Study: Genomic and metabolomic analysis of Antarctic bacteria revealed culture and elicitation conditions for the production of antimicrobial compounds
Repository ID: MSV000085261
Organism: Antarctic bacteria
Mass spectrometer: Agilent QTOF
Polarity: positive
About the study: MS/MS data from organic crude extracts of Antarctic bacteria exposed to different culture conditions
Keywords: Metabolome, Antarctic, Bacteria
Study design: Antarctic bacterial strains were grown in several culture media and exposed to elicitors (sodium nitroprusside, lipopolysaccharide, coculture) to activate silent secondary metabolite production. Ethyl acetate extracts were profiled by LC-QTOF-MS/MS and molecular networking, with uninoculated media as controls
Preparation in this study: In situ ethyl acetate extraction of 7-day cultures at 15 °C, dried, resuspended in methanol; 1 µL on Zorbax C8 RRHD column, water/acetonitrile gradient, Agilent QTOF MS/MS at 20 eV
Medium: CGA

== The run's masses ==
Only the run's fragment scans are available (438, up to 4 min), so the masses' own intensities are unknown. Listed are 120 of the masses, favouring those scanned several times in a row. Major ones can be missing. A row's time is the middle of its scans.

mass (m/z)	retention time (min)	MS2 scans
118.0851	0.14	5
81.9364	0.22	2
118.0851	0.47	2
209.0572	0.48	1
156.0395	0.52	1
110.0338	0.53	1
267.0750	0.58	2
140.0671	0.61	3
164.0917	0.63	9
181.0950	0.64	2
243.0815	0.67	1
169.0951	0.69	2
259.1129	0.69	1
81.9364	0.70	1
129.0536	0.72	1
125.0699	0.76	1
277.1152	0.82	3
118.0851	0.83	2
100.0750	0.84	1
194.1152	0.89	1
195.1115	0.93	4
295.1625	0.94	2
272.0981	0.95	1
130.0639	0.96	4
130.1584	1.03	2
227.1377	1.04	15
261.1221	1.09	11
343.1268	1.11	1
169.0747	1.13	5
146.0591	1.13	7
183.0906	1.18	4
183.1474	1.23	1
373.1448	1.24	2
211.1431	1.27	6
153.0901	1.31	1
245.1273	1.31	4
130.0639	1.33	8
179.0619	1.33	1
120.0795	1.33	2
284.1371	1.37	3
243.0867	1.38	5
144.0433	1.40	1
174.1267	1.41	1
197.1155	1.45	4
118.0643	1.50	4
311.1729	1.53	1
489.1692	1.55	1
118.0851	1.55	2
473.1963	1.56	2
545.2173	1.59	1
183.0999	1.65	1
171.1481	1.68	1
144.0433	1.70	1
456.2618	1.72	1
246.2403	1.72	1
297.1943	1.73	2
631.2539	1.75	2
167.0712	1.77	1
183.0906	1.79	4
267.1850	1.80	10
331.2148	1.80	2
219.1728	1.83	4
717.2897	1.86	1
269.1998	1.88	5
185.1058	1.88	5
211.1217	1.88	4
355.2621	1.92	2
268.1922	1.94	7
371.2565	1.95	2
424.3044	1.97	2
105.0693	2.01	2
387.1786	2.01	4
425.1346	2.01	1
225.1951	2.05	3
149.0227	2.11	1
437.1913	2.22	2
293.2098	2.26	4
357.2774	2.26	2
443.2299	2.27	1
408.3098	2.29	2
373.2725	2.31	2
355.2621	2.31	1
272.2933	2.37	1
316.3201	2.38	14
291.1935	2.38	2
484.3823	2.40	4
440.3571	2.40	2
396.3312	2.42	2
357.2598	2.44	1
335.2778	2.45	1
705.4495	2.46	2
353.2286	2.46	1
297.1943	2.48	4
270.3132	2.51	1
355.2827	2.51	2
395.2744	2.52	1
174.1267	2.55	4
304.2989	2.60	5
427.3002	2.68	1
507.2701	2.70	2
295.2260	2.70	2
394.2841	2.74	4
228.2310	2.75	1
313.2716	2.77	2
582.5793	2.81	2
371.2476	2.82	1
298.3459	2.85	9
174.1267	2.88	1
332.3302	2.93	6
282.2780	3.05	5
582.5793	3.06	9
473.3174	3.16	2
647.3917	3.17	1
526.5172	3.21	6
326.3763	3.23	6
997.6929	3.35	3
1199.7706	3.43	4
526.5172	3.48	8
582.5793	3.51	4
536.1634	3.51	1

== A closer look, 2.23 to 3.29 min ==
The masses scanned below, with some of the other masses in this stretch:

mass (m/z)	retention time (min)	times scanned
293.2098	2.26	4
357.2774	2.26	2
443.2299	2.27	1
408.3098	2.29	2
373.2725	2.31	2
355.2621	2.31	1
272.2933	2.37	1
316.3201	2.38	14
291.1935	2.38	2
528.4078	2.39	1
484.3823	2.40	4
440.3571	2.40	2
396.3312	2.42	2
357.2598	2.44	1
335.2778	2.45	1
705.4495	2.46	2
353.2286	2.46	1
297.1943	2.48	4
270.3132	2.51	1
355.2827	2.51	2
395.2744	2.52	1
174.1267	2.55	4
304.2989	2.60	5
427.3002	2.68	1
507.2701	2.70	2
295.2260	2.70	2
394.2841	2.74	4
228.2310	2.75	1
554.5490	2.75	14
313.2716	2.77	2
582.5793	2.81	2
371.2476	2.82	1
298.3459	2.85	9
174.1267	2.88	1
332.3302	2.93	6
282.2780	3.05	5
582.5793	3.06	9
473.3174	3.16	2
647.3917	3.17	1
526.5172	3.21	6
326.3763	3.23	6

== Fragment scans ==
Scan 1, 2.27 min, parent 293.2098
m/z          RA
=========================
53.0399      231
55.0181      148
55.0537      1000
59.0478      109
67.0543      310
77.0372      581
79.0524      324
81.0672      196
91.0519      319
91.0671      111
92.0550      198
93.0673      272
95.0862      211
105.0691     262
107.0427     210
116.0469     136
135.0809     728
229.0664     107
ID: Ion formula C18H29O3+; adduct and structure open. Estimated probability 0.99.
Fragment ions: 135.0809 C9H11O+; 105.0691 C8H9+; 95.0862 C7H11+; 79.0524 C6H7+; 77.0372 C6H5+; 67.0543 C5H7+; 59.0478 C3H7O+; 55.0537 C4H7+; 55.0181 C3H3O+; 53.0399 C4H5+

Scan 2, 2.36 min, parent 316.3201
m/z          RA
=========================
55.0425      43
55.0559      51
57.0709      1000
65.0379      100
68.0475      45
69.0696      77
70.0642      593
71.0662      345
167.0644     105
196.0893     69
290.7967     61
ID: Ion formula C19H42NO2+; adduct and structure open. Estimated probability 1.00.
Fragment ions: 70.0642 C4H8N+; 69.0696 C5H9+; 65.0379 C5H5+; 57.0709 C4H9+

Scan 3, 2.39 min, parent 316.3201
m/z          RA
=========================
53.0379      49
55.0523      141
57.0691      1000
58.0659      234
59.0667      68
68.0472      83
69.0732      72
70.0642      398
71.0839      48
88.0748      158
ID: Ion formula C19H42NO2+; adduct and structure open. Estimated probability 0.96.
Fragment ions: 88.0748 C4H10NO+; 71.0839 C5H11+; 70.0642 C4H8N+; 58.0659 C3H8N+; 57.0691 C4H9+; 53.0379 C4H5+
Chance of each structure for C19H41NO2 [M+H]+: 2-[2-hydroxyethyl(pentadecyl)amino]ethanol, CCCCCCCCCCCCCCCN(CCO)CCO, p=26%; none of these, p=74%

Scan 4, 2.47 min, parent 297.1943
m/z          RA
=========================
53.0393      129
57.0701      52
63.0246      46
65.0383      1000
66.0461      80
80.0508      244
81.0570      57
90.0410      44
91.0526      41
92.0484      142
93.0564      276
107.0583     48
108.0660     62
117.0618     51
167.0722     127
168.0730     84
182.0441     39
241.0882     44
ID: Ion C19H25N2O+, likely [M+H]+ of C19H24N2O; structure open. Estimated probability 0.97. Likely class: Benzene and substituted derivatives.
Fragment ions: 92.0484 C6H6N+; 91.0526 C7H7+; 80.0508 C5H6N+; 65.0383 C5H5+; 57.0701 C4H9+; 53.0393 C4H5+
Chance of each structure for C19H24N2O [M+H]+: N-(4-anilinophenyl)heptanamide, CCCCCCC(=O)Nc1ccc(Nc2ccccc2)cc1, p=24%; none of these, p=76%

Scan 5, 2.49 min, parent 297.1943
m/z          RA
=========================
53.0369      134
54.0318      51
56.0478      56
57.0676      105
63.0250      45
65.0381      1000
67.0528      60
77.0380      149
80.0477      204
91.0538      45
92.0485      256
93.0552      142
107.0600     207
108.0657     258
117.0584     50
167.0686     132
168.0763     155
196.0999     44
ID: Ion C19H25N2O+, likely [M+H]+ of C19H24N2O; structure open. Estimated probability 0.96.
Fragment ions: 107.0600 C6H7N2+; 92.0485 C6H6N+; 91.0538 C7H7+; 80.0477 C5H6N+; 77.0380 C6H5+; 67.0528 C5H7+; 65.0381 C5H5+; 56.0478 C3H6N+; 53.0369 C4H5+
Chance of each structure for C19H24N2O [M+H]+: N-(4-anilinophenyl)heptanamide, CCCCCCC(=O)Nc1ccc(Nc2ccccc2)cc1, p=24%; none of these, p=76%

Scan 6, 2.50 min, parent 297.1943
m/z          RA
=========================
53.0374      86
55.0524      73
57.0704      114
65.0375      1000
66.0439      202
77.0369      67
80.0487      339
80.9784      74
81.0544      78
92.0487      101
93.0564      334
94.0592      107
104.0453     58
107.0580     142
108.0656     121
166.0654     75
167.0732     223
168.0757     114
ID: Ion C19H25N2O+, likely [M+H]+ of C19H24N2O; structure open. Estimated probability 0.98. Likely class: Benzene and substituted derivatives.
Fragment ions: 166.0654 C12H8N+; 92.0487 C6H6N+; 80.0487 C5H6N+; 77.0369 C6H5+; 65.0375 C5H5+; 57.0704 C4H9+; 53.0374 C4H5+
Chance of each structure for C19H24N2O [M+H]+: N-(4-anilinophenyl)heptanamide, CCCCCCC(=O)Nc1ccc(Nc2ccccc2)cc1, p=24%; none of these, p=76%

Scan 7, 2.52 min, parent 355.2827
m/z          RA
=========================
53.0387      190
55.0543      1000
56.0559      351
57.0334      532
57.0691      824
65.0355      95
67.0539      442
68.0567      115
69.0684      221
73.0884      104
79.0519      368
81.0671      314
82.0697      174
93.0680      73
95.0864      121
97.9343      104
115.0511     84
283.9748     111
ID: Ion formula C21H39O4+; adduct and structure open. Estimated probability 1.00.
Fragment ions: 95.0864 C7H11+; 93.0680 C7H9+; 69.0684 C5H9+; 67.0539 C5H7+; 57.0691 C4H9+; 57.0334 C3H5O+; 55.0543 C4H7+; 53.0387 C4H5+

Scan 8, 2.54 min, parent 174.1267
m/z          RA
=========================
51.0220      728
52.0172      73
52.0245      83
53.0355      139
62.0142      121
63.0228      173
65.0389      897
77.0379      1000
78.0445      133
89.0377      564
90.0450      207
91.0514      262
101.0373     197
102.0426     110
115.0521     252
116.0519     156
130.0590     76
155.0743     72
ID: Ion formula C12H16N+; adduct and structure open. Estimated probability 1.00.
Fragment ions: 101.0373 C8H5+; 89.0377 C7H5+; 77.0379 C6H5+; 65.0389 C5H5+; 63.0228 C5H3+; 52.0172 C3H2N+; 51.0220 C4H3+

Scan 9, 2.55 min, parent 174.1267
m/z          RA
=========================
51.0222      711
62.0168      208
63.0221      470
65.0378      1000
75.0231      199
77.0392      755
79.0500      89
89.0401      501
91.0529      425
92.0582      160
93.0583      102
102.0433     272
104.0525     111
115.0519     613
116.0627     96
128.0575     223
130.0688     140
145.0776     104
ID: Ion formula C12H16N+; adduct and structure open. Estimated probability 1.00.
Fragment ions: 91.0529 C7H7+; 77.0392 C6H5+; 65.0378 C5H5+; 63.0221 C5H3+; 51.0222 C4H3+

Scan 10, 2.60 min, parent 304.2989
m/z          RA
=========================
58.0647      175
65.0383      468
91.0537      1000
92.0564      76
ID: Ion formula C21H38N+; adduct and structure open. Estimated probability 1.00. Likely class: Benzene and substituted derivatives.
Fragment ions: 91.0537 C7H7+; 65.0383 C5H5+; 58.0647 C3H8N+

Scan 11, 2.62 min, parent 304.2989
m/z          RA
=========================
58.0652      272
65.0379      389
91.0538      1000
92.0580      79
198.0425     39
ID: Benzododecinium, CCCCCCCCCCCC[N+](C)(C)Cc1ccccc1 or a close isomer (C21H38N, [M]+). Estimated probability 0.90. Likely class: Benzene and substituted derivatives.
Fragment ions: 91.0538 C7H7+; 65.0379 C5H5+; 58.0652 C3H8N+

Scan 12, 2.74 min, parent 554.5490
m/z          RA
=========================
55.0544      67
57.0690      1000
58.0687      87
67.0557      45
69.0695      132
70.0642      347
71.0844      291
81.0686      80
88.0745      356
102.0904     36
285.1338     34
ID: Best ion formula, uncertain: C35H72NO3+. Estimated probability 0.88.
Fragment ions: 81.0686 C6H9+; 71.0844 C5H11+; 69.0695 C5H9+; 57.0690 C4H9+; 55.0544 C4H7+

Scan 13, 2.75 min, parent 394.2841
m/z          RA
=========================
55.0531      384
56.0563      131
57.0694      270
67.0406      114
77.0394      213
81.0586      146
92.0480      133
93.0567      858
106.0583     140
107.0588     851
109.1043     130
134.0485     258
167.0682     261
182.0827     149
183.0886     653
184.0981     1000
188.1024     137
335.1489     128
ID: By mass alone: 57.0694 C4H9+, 55.0531 C4H7+.

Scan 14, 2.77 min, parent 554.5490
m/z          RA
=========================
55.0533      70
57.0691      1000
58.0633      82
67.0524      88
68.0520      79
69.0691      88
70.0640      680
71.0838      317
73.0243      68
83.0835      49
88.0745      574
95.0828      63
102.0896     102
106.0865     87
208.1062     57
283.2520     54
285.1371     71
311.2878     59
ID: Best ion formula, uncertain: C35H72NO3+. Estimated probability 0.88.
Fragment ions: 71.0838 C5H11+; 69.0691 C5H9+; 67.0524 C5H7+; 57.0691 C4H9+; 55.0533 C4H7+

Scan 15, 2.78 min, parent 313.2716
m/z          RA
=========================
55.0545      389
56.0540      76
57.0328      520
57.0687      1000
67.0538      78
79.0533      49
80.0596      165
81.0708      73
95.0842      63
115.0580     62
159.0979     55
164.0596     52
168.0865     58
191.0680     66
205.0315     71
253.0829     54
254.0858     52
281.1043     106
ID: Ion C19H37O3+, likely [M+H]+ of C19H36O3; structure open. Estimated probability 0.82.
Fragment ions: 95.0842 C7H11+; 81.0708 C6H9+; 79.0533 C6H7+; 67.0538 C5H7+; 57.0687 C4H9+; 57.0328 C3H5O+; 55.0545 C4H7+

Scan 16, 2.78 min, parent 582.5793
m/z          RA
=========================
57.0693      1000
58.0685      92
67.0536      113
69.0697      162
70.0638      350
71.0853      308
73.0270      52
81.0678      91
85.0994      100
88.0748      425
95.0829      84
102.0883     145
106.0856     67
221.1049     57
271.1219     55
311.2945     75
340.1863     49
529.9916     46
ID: Ranked ion formulas (unconfirmed): C37H76NO3+, score 0.71. Top candidate: [M+H]+ of C37H75NO3. Under C37H76NO3+: peaks explained: 311.2945 C20H39O2+, 106.0856 C4H12NO2+, 88.0748 C4H10NO+, 85.0994 C6H13+, 73.0270 C3H5O2+, 71.0853 C5H11+, 70.0638 C4H8N+, 69.0697 C5H9+, 67.0536 C5H7+, 57.0693 C4H9+.

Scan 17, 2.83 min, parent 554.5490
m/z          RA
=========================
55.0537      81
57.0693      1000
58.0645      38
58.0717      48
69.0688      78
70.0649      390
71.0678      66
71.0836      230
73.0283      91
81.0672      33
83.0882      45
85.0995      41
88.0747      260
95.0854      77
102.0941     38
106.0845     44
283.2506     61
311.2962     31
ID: Best ion formula, uncertain: C35H72NO3+. Estimated probability 0.88.
Fragment ions: 95.0854 C7H11+; 85.0995 C6H13+; 73.0283 C3H5O2+; 71.0836 C5H11+; 69.0688 C5H9+; 57.0693 C4H9+; 55.0537 C4H7+

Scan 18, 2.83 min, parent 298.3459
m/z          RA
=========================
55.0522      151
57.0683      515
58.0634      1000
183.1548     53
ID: Ion formula C20H44N+; adduct and structure open. Estimated probability 0.96. Likely class: Organonitrogen compounds. A better scan would help confirm this.
Fragment ions: 58.0634 C3H8N+; 57.0683 C4H9+

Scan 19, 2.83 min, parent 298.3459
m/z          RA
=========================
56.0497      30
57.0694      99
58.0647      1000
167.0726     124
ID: Best ion formula, uncertain: C20H44N+. Estimated probability 0.88. Likely class: Organonitrogen compounds.
Fragment ions: 58.0647 C3H8N+; 57.0694 C4H9+

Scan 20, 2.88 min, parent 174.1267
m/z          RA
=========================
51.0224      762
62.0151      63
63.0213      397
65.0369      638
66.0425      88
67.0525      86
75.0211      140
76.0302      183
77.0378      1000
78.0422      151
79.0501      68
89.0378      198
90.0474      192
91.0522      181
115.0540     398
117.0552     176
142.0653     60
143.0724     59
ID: Ion formula C12H16N+; adduct and structure open. Estimated probability 1.00.
Fragment ions: 115.0540 C9H7+; 89.0378 C7H5+; 77.0378 C6H5+; 67.0525 C5H7+; 65.0369 C5H5+; 63.0213 C5H3+; 51.0224 C4H3+

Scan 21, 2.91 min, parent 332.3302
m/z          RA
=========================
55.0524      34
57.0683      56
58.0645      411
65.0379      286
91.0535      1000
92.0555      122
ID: Benzyl-dimethyl-tetradecylammonium, CCCCCCCCCCCCCC[N+](C)(C)Cc1ccccc1 or a close isomer (C23H42N, [M]+). Estimated probability 0.92.
Fragment ions: 91.0535 C7H7+; 65.0379 C5H5+; 58.0645 C3H8N+; 57.0683 C4H9+

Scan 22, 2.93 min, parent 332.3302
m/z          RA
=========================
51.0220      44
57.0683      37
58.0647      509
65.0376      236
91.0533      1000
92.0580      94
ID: Benzyl-dimethyl-tetradecylammonium, CCCCCCCCCCCCCC[N+](C)(C)Cc1ccccc1 or a close isomer (C23H42N, [M]+). Estimated probability 0.93. Likely class: Benzene and substituted derivatives.
Fragment ions: 91.0533 C7H7+; 65.0376 C5H5+; 58.0647 C3H8N+; 51.0220 C4H3+

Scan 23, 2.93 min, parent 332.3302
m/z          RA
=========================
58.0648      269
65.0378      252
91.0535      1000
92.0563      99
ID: Ion formula C23H42N+; adduct and structure open. Estimated probability 0.99.
Fragment ions: 91.0535 C7H7+; 65.0378 C5H5+; 58.0648 C3H8N+

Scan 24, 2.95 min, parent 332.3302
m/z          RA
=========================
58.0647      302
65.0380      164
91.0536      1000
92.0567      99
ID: Benzyl-dimethyl-tetradecylammonium, CCCCCCCCCCCCCC[N+](C)(C)Cc1ccccc1 or a close isomer (C23H42N, [M]+). Estimated probability 0.93. Likely class: Benzene and substituted derivatives.
Fragment ions: 91.0536 C7H7+; 65.0380 C5H5+; 58.0647 C3H8N+

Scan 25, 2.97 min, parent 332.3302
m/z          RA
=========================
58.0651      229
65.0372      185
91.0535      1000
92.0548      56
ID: Benzyl-dimethyl-tetradecylammonium, CCCCCCCCCCCCCC[N+](C)(C)Cc1ccccc1 or a close isomer (C23H42N, [M]+). Estimated probability 0.93. Likely class: Benzene and substituted derivatives.
Fragment ions: 91.0535 C7H7+; 65.0372 C5H5+; 58.0651 C3H8N+

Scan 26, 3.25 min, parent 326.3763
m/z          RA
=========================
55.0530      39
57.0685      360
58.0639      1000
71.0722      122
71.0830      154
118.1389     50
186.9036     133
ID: Ion formula C22H48N+; adduct and structure open. Estimated probability 1.00.
Fragment ions: 58.0639 C3H8N+; 57.0685 C4H9+

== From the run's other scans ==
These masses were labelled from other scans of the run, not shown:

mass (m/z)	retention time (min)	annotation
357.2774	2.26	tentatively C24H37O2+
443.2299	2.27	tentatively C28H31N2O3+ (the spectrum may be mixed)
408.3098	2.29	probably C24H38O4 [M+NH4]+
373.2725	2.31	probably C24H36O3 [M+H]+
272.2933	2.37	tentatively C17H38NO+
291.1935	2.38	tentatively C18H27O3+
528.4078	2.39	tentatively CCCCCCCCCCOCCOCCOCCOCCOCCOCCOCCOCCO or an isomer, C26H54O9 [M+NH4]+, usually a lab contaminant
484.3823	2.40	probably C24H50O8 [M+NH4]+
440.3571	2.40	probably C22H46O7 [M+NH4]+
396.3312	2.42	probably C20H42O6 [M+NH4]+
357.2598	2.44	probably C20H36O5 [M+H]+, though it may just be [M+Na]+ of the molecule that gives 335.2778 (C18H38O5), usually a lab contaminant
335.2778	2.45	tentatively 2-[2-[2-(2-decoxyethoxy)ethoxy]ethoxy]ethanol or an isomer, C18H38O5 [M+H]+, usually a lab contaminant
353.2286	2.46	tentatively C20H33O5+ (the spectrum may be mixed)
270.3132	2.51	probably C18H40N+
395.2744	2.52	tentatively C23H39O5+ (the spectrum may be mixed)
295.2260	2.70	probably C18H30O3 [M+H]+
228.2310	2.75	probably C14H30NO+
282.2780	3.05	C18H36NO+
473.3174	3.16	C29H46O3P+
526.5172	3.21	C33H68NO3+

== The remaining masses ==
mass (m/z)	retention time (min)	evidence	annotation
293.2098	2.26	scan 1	C18H29O3+
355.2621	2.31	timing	probably [M+H-H2O]+ of the molecule that gives 373.2725 (C24H36O3)
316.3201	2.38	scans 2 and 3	C19H42NO2+
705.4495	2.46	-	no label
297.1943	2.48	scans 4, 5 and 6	probably C19H24N2O [M+H]+
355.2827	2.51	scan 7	C21H39O4+
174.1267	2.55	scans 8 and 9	C12H16N+
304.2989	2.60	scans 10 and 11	Benzododecinium or an isomer, C21H38N [M]+, usually a lab contaminant
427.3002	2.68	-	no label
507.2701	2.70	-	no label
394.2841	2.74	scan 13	no label
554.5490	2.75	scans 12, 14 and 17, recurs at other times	tentatively C35H72NO3+ (perhaps background, or a peak's tail)
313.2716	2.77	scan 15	probably C19H36O3 [M+H]+
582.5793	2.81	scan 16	no label
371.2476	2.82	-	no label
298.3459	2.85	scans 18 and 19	probably C20H44N+
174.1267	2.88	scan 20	C12H16N+
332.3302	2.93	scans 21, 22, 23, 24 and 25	Benzyl-dimethyl-tetradecylammonium or an isomer, C23H42N [M]+, usually a lab contaminant
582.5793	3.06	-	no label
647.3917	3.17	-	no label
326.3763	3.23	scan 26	C22H48N+

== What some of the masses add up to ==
- At 2.31 min, 2 masses probably come from one molecule, C24H36O3: 373.2725 [M+H]+ and 355.2621 [M+H-H2O]+.